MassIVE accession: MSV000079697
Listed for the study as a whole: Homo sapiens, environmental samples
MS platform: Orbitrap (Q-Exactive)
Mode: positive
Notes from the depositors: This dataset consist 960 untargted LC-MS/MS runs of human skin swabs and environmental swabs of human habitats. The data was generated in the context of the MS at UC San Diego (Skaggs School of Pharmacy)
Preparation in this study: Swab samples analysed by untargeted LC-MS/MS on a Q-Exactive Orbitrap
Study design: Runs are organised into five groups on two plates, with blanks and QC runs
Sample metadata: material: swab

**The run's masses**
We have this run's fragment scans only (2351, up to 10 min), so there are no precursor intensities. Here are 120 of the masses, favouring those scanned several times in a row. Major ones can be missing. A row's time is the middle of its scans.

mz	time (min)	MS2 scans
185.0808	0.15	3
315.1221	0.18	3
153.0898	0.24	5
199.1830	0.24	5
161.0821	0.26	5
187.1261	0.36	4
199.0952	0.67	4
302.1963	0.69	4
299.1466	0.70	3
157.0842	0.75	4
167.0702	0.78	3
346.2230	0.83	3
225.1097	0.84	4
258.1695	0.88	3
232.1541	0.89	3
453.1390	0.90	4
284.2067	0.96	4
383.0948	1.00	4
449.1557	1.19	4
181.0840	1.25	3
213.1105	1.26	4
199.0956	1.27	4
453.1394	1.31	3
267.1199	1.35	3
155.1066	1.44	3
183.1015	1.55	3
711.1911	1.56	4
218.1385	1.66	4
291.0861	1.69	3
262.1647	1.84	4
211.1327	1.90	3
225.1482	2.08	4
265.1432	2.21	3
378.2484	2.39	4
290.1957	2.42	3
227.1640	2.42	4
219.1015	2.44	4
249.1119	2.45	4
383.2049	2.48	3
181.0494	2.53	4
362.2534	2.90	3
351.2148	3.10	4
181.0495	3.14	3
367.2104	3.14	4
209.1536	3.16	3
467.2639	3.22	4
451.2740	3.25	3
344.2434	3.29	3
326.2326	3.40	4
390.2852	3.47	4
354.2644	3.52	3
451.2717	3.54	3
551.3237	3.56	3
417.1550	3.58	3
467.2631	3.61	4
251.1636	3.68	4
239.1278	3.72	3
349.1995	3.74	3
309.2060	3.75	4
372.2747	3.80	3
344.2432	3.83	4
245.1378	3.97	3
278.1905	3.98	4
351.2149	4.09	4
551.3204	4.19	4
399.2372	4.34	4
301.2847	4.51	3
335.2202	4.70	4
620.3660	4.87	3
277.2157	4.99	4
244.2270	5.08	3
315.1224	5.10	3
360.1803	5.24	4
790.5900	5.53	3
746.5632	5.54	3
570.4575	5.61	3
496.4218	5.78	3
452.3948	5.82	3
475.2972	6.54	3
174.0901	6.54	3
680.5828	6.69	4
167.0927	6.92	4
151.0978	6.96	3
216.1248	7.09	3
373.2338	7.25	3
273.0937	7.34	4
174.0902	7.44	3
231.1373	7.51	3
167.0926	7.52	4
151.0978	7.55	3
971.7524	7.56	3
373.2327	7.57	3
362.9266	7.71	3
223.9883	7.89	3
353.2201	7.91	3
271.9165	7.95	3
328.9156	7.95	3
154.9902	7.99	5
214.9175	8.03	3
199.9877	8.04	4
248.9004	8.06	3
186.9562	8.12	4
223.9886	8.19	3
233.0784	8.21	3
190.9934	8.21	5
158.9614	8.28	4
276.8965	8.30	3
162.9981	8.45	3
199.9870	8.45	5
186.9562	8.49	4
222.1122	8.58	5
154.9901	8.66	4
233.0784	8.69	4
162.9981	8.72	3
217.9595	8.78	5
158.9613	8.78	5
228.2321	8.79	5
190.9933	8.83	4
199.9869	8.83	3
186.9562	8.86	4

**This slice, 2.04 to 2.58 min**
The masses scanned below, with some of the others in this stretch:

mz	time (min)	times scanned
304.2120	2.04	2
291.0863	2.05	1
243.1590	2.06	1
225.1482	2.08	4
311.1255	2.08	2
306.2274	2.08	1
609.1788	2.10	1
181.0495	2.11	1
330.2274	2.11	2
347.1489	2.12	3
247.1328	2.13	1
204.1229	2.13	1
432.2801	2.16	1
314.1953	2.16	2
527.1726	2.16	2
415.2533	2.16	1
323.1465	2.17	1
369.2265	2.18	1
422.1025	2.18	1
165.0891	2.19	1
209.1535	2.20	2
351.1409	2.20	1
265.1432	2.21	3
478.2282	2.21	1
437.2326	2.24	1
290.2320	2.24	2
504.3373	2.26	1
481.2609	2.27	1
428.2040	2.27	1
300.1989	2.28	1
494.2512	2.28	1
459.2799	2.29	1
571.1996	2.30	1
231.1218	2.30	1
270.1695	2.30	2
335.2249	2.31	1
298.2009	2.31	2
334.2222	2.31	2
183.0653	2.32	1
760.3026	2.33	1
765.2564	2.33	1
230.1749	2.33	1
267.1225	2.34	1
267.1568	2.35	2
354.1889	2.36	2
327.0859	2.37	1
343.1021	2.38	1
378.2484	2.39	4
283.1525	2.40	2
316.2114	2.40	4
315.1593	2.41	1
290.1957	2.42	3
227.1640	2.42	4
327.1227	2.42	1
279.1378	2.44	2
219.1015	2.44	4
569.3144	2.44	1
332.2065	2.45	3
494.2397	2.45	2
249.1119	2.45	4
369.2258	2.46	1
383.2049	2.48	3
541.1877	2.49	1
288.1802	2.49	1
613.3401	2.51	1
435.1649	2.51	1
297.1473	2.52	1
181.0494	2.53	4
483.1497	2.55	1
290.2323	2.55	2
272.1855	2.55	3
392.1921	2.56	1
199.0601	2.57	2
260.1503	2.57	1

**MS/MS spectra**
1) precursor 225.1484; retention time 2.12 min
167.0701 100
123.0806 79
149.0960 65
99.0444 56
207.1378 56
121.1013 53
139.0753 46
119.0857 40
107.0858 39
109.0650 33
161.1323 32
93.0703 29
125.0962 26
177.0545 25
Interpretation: The ion is C13H21O3+. (p = 1.00).
Assigned peaks: 207.1378 C13H19O2+ | 167.0701 C9H11O3+ | 161.1323 C12H17+ | 149.0960 C10H13O+ | 139.0753 C8H11O2+ | 119.0857 C9H11+ | 109.0650 C7H9O+ | 107.0858 C8H11+ | 99.0444 C5H7O2+ | 93.0703 C7H9+

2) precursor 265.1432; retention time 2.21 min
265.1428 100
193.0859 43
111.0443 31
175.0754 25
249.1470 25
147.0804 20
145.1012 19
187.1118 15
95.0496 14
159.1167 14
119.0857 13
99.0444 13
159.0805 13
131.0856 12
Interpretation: The ion is C15H21O4+. (p = 1.00).
Assigned peaks: 265.1428 precursor | 193.0859 C11H13O3+ | 187.1118 C13H15O+ | 175.0754 C11H11O2+ | 159.1167 C12H15+ | 159.0805 C11H11O+ | 147.0804 C10H11O+ | 145.1012 C11H13+ | 131.0856 C10H11+ | 119.0857 C9H11+ | 111.0443 C6H7O2+ | 99.0444 C5H7O2+ | 95.0496 C6H7O+

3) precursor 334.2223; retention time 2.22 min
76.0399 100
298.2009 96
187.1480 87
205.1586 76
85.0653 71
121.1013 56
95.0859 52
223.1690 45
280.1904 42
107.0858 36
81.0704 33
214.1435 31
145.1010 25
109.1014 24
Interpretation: Ion C16H32NO6+, likely [M+H]+ of C16H31NO6; structure open. (p = 0.98). Class: Carboxylic acids and derivatives.
Assigned peaks: 298.2009 C16H28NO4+ | 280.1904 C16H26NO3+ | 223.1690 C14H23O2+ | 214.1435 C11H20NO3+ | 205.1586 C14H21O+ | 187.1480 C14H19+ | 145.1010 C11H13+ | 109.1014 C8H13+ | 107.0858 C8H11+ | 95.0859 C7H11+ | 85.0653 C5H9O+ | 81.0704 C6H9+ | 76.0399 C2H6NO2+
Possible structures for C16H31NO6 [M+H]+ (probability): O=C(O)CNC(=O)CCCCCCCC(O)C(O)CCCCO (in silico) 0.13 | none of these 0.87

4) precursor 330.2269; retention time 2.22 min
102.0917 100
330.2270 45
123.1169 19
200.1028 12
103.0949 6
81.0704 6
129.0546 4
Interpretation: Ion C17H32NO5+, likely [M+H]+ of C17H31NO5; structure open. (p = 0.89). Class: Fatty Acyls.
Assigned peaks: 330.2270 precursor | 129.0546 C6H9O3+ | 123.1169 C9H15+ | 102.0917 C5H12NO+ | 81.0704 C6H9+
Possible structures for C17H31NO5 [M+H]+ (probability): CCOC(=O)CCC(=O)OC1CC(C)(C)N(CCO)C(C)(C)C1 (in silico) 0.20 | CCOC(=O)CCC(=O)OC(C)N1C(C)(C)CC(O)CC1(C)C 0.03 | none of these 0.77

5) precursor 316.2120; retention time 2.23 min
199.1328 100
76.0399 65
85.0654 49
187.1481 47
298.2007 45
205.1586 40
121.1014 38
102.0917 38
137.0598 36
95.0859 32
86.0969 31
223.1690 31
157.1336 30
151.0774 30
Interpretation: Ion C16H30NO5+, likely [M+H]+ of C16H29NO5; structure open. (p = 0.93).
Assigned peaks: 298.2007 C16H28NO4+ | 223.1690 C14H23O2+ | 205.1586 C14H21O+ | 199.1328 C11H19O3+ | 187.1481 C14H19+ | 137.0598 C8H9O2+ | 102.0917 C5H12NO+ | 95.0859 C7H11+ | 86.0969 C5H12N+ | 85.0654 C5H9O+ | 76.0399 C2H6NO2+
Possible structures for C16H29NO5 [M+H]+ (probability): 14-(carboxymethylamino)-14-oxotetradecanoic acid, O=C(O)CCCCCCCCCCCCC(=O)NCC(=O)O (in silico) 0.11 | none of these 0.89

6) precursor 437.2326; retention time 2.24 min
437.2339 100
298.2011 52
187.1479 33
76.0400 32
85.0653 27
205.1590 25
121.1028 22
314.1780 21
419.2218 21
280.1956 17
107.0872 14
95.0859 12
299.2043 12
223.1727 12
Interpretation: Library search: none. No formula scored well. Losses from the precursor: H2O to 419.2218. By mass alone: 95.0859 C7H11+, 85.0653 C5H9O+, 76.0400 C2H6NO2+.

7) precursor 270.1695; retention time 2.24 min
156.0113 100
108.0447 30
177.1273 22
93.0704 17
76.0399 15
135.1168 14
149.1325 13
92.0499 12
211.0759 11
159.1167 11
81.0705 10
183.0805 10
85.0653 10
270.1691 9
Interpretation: The ion is C14H24NO4+. This scan alone may not settle the call. (p = 0.95).
Assigned peaks: 270.1691 precursor | 177.1273 C12H17O+ | 159.1167 C12H15+ | 149.1325 C11H17+ | 135.1168 C10H15+ | 108.0447 C6H6NO+ | 93.0704 C7H9+ | 92.0499 C6H6N+ | 85.0653 C5H9O+ | 81.0705 C6H9+ | 76.0399 C2H6NO2+

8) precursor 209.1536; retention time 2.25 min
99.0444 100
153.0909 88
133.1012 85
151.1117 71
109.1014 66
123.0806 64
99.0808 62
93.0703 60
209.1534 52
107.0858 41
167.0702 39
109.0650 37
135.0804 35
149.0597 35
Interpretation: Precursor ion composition C13H21O2+; no structure assigned.
Assigned peaks: 209.1534 precursor | 153.0909 C9H13O2+ | 151.1117 C10H15O+ | 133.1012 C10H13+ | 109.1014 C8H13+ | 109.0650 C7H9O+ | 107.0858 C8H11+ | 99.0808 C6H11O+ | 99.0444 C5H7O2+ | 93.0703 C7H9+

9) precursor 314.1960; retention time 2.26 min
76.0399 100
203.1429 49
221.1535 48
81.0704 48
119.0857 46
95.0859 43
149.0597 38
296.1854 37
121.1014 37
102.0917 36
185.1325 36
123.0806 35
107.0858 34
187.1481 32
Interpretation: The ion is C16H28NO5+. (p = 0.97).
Assigned peaks: 296.1854 C16H26NO4+ | 221.1535 C14H21O2+ | 203.1429 C14H19O+ | 187.1481 C14H19+ | 185.1325 C14H17+ | 149.0597 C9H9O2+ | 119.0857 C9H11+ | 107.0858 C8H11+ | 102.0917 C5H12NO+ | 95.0859 C7H11+ | 81.0704 C6H9+ | 76.0399 C2H6NO2+

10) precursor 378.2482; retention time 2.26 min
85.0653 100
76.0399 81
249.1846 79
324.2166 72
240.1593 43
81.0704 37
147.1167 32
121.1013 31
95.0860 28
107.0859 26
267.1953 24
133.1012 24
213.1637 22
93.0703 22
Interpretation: Ion C18H36NO7+, likely [M+H]+ of C18H35NO7; structure open. (p = 0.84). Class: Carboxylic acids and derivatives.
Assigned peaks: 324.2166 C18H30NO4+ | 267.1953 C16H27O3+ | 249.1846 C16H25O2+ | 213.1637 C16H21+ | 147.1167 C11H15+ | 133.1012 C10H13+ | 107.0859 C8H11+ | 95.0860 C7H11+ | 93.0703 C7H9+ | 85.0653 C5H9O+ | 81.0704 C6H9+ | 76.0399 C2H6NO2+

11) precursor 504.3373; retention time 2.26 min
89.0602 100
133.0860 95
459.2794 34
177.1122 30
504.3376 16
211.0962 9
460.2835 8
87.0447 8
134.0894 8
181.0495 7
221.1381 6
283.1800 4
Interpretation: [M+NH4]+ of C22H46O11; best candidate, uncertain: CCOCCOCCOCCOCCOCCOCCOCCOCCOCCOCCO. (p = 0.63). Class: Organooxygen compounds.
Assigned peaks: 504.3376 precursor | 459.2794 C20H43O11+ | 221.1381 C10H21O5+ | 211.0962 C11H15O4+ | 181.0495 C9H9O4+ | 177.1122 C8H17O4+ | 133.0860 C6H13O3+ | 89.0602 C4H9O2+ | 87.0447 C4H7O2+
Possible structures for C22H46O11 [M+NH4]+ (probability): CCOCCOCCOCCOCCOCCOCCOCCOCCOCCOCCO 0.63 | OCCOCCOCCOCCOCCCCOCCOCCOCCOCCOCCO 0.03 | none of these 0.34

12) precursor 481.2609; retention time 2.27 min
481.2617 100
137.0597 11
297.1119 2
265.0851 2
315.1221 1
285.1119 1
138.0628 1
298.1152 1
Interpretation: Likely decaethylene glycol, OCCOCCOCCOCCOCCOCCOCCOCCOCCOCCO (C20H42O11, [M+Na]+). Another ion of the same compound would help confirm this. (p = 0.73).
Assigned peaks: 481.2617 precursor | 137.0597 C8H9O2+

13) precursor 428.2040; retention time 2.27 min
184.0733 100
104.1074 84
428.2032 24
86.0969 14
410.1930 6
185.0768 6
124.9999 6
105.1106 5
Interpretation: Probably LPC 9:1;O2, C17H34NO9P, as [M+H]+. (p = 0.77).
Assigned peaks: 428.2032 precursor | 410.1930 C17H33NO8P+ | 184.0733 C5H15NO4P+ | 124.9999 C2H6O4P+ | 104.1074 C5H14NO+ | 86.0969 C5H12N+

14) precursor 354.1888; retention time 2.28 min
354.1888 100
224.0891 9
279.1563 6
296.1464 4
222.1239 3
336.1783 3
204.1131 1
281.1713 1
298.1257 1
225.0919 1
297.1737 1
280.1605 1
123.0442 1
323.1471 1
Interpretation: Ion C16H29NNaO6+, likely [M+Na]+ of C16H29NO6; structure open. (p = 0.76).
Assigned peaks: 354.1888 precursor | 336.1783 C16H27NNaO5+ | 323.1471 C15H24NaO6+ | 298.1257 C12H21NNaO6+ | 296.1464 C13H23NNaO5+ | 279.1563 C14H24NaO4+ | 224.0891 C9H15NNaO4+ | 123.0442 C7H7O2+

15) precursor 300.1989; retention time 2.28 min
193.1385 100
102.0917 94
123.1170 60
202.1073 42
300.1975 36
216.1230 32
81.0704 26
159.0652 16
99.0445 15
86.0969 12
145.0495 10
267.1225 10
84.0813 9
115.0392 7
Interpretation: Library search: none. No formula scored well. By mass alone: 123.1170 C9H15+, 102.0917 C5H12NO+, 99.0445 C5H7O2+, 86.0969 C5H12N+, 84.0813 C5H10N+, 81.0704 C6H9+.

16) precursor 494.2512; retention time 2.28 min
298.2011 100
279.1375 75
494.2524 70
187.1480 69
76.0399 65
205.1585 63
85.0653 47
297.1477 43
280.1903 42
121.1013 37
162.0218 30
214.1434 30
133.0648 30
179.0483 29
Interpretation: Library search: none. No formula scored well. By mass alone: 85.0653 C5H9O+, 76.0399 C2H6NO2+.

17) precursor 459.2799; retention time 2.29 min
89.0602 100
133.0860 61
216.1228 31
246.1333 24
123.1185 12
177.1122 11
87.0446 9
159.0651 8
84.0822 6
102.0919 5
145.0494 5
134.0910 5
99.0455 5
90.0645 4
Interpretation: Appears at about the same time as scan 12, and together they fit one molecule, C20H42O11, as [M+Na]+ there and [M+H]+ here. Likely decaethylene glycol, OCCOCCOCCOCCOCCOCCOCCOCCOCCOCCO (C20H42O11, [M+H]+). (p = 0.75). Class: Organooxygen compounds.
Assigned peaks: 177.1122 C8H17O4+ | 159.0651 C7H11O4+ | 145.0494 C6H9O4+ | 133.0860 C6H13O3+ | 89.0602 C4H9O2+ | 87.0446 C4H7O2+
Possible structures for C20H42O11 [M+H]+ (probability): decaethylene glycol, OCCOCCOCCOCCOCCOCCOCCOCCOCCOCCO 0.75 | none of these 0.25

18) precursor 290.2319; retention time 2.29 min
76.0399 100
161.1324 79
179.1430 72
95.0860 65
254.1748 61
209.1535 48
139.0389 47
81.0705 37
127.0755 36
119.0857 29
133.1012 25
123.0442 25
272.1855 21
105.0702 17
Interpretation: Ion C15H32NO4+, likely [M+H]+ of C15H31NO4; structure open. This scan alone may not settle the call. (p = 0.70).
Assigned peaks: 209.1535 C13H21O2+ | 179.1430 C12H19O+ | 161.1324 C12H17+ | 133.1012 C10H13+ | 127.0755 C7H11O2+ | 123.0442 C7H7O2+ | 119.0857 C9H11+ | 105.0702 C8H9+ | 95.0860 C7H11+ | 81.0705 C6H9+ | 76.0399 C2H6NO2+

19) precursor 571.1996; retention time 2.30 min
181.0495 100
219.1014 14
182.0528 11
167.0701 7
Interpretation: Ion C26H35O14+, likely [M+H]+ of C26H34O14; structure open. (p = 0.88).
Assigned peaks: 219.1014 C13H15O3+ | 181.0495 C9H9O4+ | 167.0701 C9H11O3+

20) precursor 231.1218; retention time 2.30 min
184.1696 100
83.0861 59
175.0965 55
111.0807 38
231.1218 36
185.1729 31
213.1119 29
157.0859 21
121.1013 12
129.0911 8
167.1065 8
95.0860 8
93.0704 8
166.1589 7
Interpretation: Ion C11H19O5+, likely [M+H]+ of C11H18O5; structure open. (p = 0.81).
Assigned peaks: 231.1218 precursor | 213.1119 C11H17O4+ | 175.0965 C8H15O4+ | 167.1065 C10H15O2+ | 157.0859 C8H13O3+ | 129.0911 C7H13O2+ | 111.0807 C7H11O+ | 95.0860 C7H11+ | 93.0704 C7H9+ | 83.0861 C6H11+
Possible structures for C11H18O5 [M+H]+ (probability): 8-(oxiran-2-ylmethoxy)-8-oxooctanoic acid, O=C(O)CCCCCCC(=O)OCC1CO1 0.23 | none of these 0.77

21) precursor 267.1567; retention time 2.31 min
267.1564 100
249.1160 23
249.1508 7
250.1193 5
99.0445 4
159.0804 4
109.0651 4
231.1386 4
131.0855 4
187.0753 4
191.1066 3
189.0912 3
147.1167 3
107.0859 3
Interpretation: Tentative composition C13H24NaO4+. The call may need more than this one scan.

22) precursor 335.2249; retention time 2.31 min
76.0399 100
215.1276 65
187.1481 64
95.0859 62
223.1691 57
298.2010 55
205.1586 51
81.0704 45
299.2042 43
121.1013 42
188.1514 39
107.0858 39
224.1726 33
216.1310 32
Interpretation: Tentative composition C16H32NO6+. The selected precursor is its M+1 isotope peak. (p = 0.66)

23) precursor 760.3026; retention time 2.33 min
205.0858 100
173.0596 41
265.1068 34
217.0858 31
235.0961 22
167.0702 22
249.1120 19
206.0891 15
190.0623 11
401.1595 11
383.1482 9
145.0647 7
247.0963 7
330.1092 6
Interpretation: C34H46O18, seen as [M+NH4]+. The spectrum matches Eleutheroside E, COc1cc(C2OCC3C(c4cc(OC)c(OC5OC(CO)C(O)C(O)C5O)c(OC)c4)OCC23)cc(OC)c1OC1OC(CO)C(O)C(O)C1O (MSI level 2). A positional isomer or stereoisomer could give the same spectrum. Class: Lignans, neolignans and related compounds > Lignan glycosides.
Assigned peaks: 401.1595 C22H25O7+ | 383.1482 C22H23O6+ | 265.1068 C14H17O5+ | 247.0963 C14H15O4+ | 235.0961 C13H15O4+ | 217.0858 C13H13O3+ | 205.0858 C12H13O3+ | 190.0623 C11H10O3+• | 173.0596 C11H9O2+ | 167.0702 C9H11O3+ | 145.0647 C10H9O+

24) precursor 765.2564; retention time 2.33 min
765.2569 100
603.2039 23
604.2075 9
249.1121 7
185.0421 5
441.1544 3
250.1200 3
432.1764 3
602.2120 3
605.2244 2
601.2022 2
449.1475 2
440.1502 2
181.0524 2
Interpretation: Appears at about the same time as scan 23, and the two masses fit one molecule, C34H46O18, as [M+NH4]+ there and [M+Na]+ here. [M+Na]+ of C34H46O18; probably Eleutheroside E, COc1cc(C2OCC3C(c4cc(OC)c(OC5OC(CO)C(O)C(O)C5O)c(OC)c4)OCC23)cc(OC)c1OC1OC(CO)C(O)C(O)C1O or a near isomer. (p = 0.78). Class: Lignan glycosides.
Assigned peaks: 765.2569 precursor | 605.2244 C30H37O13+ | 603.2039 C28H36NaO13+ | 441.1544 C24H25O8+ | 432.1764 C21H29NaO8+• | 250.1200 C14H18O4+• | 249.1121 C14H17O4+ | 185.0421 C6H10NaO5+

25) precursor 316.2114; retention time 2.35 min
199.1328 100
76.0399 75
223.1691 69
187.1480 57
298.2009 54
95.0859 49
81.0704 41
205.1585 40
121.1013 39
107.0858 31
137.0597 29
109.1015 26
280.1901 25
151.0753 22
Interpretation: Ion C16H30NO5+, likely [M+H]+ of C16H29NO5; structure open. (p = 0.91). Class: Carboxylic acids and derivatives.
Assigned peaks: 298.2009 C16H28NO4+ | 280.1901 C16H26NO3+ | 223.1691 C14H23O2+ | 205.1585 C14H21O+ | 199.1328 C11H19O3+ | 187.1480 C14H19+ | 151.0753 C9H11O2+ | 137.0597 C8H9O2+ | 109.1015 C8H13+ | 107.0858 C8H11+ | 95.0859 C7H11+ | 81.0704 C6H9+ | 76.0399 C2H6NO2+

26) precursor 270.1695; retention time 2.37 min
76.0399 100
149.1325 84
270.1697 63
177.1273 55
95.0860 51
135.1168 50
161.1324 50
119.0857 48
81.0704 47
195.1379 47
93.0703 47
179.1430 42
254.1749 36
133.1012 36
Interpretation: The ion is C14H24NO4+. (p = 0.97).
Assigned peaks: 270.1697 precursor | 195.1379 C12H19O2+ | 179.1430 C12H19O+ | 177.1273 C12H17O+ | 161.1324 C12H17+ | 149.1325 C11H17+ | 135.1168 C10H15+ | 133.1012 C10H13+ | 119.0857 C9H11+ | 95.0860 C7H11+ | 93.0703 C7H9+ | 81.0704 C6H9+ | 76.0399 C2H6NO2+

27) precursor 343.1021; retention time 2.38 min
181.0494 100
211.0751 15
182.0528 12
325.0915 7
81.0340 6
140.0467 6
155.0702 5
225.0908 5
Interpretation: Tentatively COc1cc(C(=O)OCC2OC(O)C(O)C(O)C2O)cc(OC)c1O or a related isomer (C15H20O10, [M+H-H2O]+). (p = 0.52).
Assigned peaks: 325.0915 C15H17O8+ | 211.0751 C14H11O2+ | 181.0494 C9H9O4+ | 155.0702 C8H11O3+ | 81.0340 C5H5O+
Possible structures for C15H20O10 [M+H-H2O]+ (probability): COc1cc(C(=O)OCC2OC(O)C(O)C(O)C2O)cc(OC)c1O 0.38 | Benzoic acid + 1O, 2MeO, O-Hex, COc1cc(C(=O)OC2OC(CO)C(O)C(O)C2O)cc(OC)c1O 0.06 | none of these 0.56

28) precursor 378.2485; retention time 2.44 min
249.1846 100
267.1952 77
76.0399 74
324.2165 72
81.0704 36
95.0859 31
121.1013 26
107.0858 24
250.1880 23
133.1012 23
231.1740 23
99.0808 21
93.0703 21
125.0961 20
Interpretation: Ion C18H36NO7+, likely [M+H]+ of C18H35NO7; structure open. (p = 0.86). Class: Carboxylic acids and derivatives.
Assigned peaks: 324.2165 C18H30NO4+ | 267.1952 C16H27O3+ | 249.1846 C16H25O2+ | 231.1740 C16H23O+ | 133.1012 C10H13+ | 107.0858 C8H11+ | 99.0808 C6H11O+ | 95.0859 C7H11+ | 93.0703 C7H9+ | 81.0704 C6H9+ | 76.0399 C2H6NO2+

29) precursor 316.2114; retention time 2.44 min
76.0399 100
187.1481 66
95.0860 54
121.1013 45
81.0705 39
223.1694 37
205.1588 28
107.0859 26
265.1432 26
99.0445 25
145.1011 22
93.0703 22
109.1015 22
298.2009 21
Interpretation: Ion C16H30NO5+, likely [M+H]+ of C16H29NO5; structure open. (p = 0.92). Class: Carboxylic acids and derivatives.
Assigned peaks: 298.2009 C16H28NO4+ | 223.1694 C14H23O2+ | 205.1588 C14H21O+ | 187.1481 C14H19+ | 145.1011 C11H13+ | 109.1015 C8H13+ | 107.0859 C8H11+ | 99.0445 C5H7O2+ | 95.0860 C7H11+ | 93.0703 C7H9+ | 81.0705 C6H9+ | 76.0399 C2H6NO2+

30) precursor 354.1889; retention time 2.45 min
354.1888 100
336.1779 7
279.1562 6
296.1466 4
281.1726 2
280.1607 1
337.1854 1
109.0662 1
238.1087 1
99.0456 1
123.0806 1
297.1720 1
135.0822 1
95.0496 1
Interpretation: Ion C16H29NNaO6+, likely [M+Na]+ of C16H29NO6; structure open. This scan alone may not settle the call. (p = 0.71).
Assigned peaks: 354.1888 precursor | 336.1779 C16H27NNaO5+ | 296.1466 C13H23NNaO5+ | 281.1726 C14H26NaO4+ | 279.1562 C14H24NaO4+ | 95.0496 C6H7O+

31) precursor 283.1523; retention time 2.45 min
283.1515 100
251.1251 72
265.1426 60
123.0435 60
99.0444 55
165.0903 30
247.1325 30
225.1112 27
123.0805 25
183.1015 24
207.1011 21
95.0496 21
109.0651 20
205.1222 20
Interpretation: Tentative composition C13H24NaO5+. This scan alone may not settle the call. (p = 0.73).
Assigned peaks: 283.1515 precursor | 251.1251 C12H20NaO4+ | 205.1222 C13H17O2+ | 183.1015 C10H15O3+ | 165.0903 C10H13O2+ | 123.0435 C7H7O2+ | 109.0651 C7H9O+ | 99.0444 C5H7O2+ | 95.0496 C6H7O+

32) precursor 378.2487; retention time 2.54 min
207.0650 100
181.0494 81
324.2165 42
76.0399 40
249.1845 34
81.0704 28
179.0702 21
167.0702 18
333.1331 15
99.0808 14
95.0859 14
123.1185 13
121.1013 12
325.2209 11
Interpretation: Ion C18H36NO7+, likely [M+H]+ of C18H35NO7; structure open. (p = 0.99). Class: Carboxylic acids and derivatives.
Assigned peaks: 324.2165 C18H30NO4+ | 249.1845 C16H25O2+ | 207.0650 C11H11O4+ | 181.0494 C9H9O4+ | 179.0702 C10H11O3+ | 167.0702 C9H11O3+ | 99.0808 C6H11O+ | 95.0859 C7H11+ | 81.0704 C6H9+ | 76.0399 C2H6NO2+

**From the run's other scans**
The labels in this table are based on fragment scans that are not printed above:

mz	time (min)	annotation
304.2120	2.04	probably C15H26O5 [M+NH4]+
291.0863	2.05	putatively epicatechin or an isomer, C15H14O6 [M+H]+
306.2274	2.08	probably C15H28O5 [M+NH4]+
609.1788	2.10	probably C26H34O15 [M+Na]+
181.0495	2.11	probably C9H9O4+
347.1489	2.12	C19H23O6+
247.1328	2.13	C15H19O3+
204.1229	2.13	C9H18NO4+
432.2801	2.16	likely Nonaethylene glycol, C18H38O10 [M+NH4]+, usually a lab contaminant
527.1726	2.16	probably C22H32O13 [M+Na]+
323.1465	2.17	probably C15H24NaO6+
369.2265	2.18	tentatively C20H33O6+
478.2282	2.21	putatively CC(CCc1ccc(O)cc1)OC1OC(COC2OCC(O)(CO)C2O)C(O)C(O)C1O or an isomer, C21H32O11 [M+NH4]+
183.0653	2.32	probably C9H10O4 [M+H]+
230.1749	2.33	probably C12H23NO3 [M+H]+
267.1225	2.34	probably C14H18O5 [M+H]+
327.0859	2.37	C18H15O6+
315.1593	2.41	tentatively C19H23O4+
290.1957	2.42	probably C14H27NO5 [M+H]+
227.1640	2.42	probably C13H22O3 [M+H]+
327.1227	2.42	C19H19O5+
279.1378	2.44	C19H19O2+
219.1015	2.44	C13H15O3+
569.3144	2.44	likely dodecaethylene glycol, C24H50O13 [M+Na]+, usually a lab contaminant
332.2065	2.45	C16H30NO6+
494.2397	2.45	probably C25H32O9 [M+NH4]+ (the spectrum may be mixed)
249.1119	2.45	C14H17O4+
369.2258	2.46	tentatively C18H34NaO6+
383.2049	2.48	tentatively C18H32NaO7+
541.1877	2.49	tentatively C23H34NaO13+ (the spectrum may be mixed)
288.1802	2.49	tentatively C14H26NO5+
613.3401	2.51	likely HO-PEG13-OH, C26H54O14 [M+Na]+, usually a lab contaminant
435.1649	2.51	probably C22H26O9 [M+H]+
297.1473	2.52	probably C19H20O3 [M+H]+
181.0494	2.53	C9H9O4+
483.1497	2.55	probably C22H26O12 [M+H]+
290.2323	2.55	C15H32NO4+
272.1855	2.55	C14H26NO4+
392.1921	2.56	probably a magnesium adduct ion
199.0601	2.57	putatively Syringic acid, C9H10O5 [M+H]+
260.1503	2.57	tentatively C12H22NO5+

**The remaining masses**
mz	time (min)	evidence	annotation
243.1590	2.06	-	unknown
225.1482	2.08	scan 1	C13H21O3+
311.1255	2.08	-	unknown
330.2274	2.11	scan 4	probably C17H31NO5 [M+H]+
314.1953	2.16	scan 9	C16H28NO5+
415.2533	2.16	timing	probably [M+H]+ of the molecule that gives 432.2801 (likely Nonaethylene glycol), usually a lab contaminant
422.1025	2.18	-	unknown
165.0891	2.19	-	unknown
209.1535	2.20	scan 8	C13H21O2+
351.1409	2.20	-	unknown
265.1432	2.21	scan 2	C15H21O4+
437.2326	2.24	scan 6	unknown
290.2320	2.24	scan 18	probably C15H31NO4 [M+H]+
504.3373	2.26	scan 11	tentatively CCOCCOCCOCCOCCOCCOCCOCCOCCOCCOCCO, C22H46O11 [M+NH4]+, usually a lab contaminant
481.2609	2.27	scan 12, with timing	probably [M+Na]+ of the molecule that gives 459.2799 (likely decaethylene glycol), usually a lab contaminant
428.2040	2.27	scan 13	likely LPC 9:1;O2, C17H34NO9P [M+H]+
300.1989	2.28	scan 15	unknown
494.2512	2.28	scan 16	unknown
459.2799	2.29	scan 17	likely decaethylene glycol, C20H42O11 [M+H]+, usually a lab contaminant
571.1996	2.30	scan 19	probably C26H34O14 [M+H]+
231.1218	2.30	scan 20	probably C11H18O5 [M+H]+
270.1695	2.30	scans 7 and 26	probably C14H24NO4+
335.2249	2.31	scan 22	perhaps an isotope peak of C16H32NO6+
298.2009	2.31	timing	probably [M+H-2H2O]+ of the molecule that gives 334.2222 (C16H31NO6)
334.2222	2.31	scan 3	probably C16H31NO6 [M+H]+
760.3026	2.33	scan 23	putatively Eleutheroside E or an isomer, C34H46O18 [M+NH4]+
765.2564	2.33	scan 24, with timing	probably [M+Na]+ of the molecule that gives 760.3026 (putatively Eleutheroside E or an isomer)
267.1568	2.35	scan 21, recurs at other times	tentatively C13H24NaO4+ (perhaps background, or a peak's tail)
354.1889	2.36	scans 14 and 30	probably C16H29NO6 [M+Na]+
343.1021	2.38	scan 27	tentatively COc1cc(C(=O)OCC2OC(O)C(O)C(O)C2O)cc(OC)c1O or an isomer, C15H20O10 [M+H-H2O]+
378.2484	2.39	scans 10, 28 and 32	probably C18H35NO7 [M+H]+
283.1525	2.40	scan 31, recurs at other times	tentatively C13H24NaO5+ (perhaps background, or a peak's tail)
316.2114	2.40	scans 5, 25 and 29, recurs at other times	probably C16H29NO5 [M+H]+ (perhaps background, or a peak's tail)

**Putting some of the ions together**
- At 2.16 min, 2 masses probably come from one molecule, likely Nonaethylene glycol (C18H38O10), usually a lab contaminant: 432.2801 [M+NH4]+ and 415.2533 [M+H]+.
- At 2.29 min, 2 masses probably come from one molecule, likely decaethylene glycol (C20H42O11), usually a lab contaminant: 459.2799 [M+H]+ and 481.2609 [M+Na]+.
- At 2.31 min, 2 masses probably come from one molecule, C16H31NO6: 334.2222 [M+H]+ and 298.2009 [M+H-2H2O]+.
- At 2.33 min, 2 masses probably come from one molecule, putatively Eleutheroside E or an isomer (C34H46O18): 760.3026 [M+NH4]+ and 765.2564 [M+Na]+.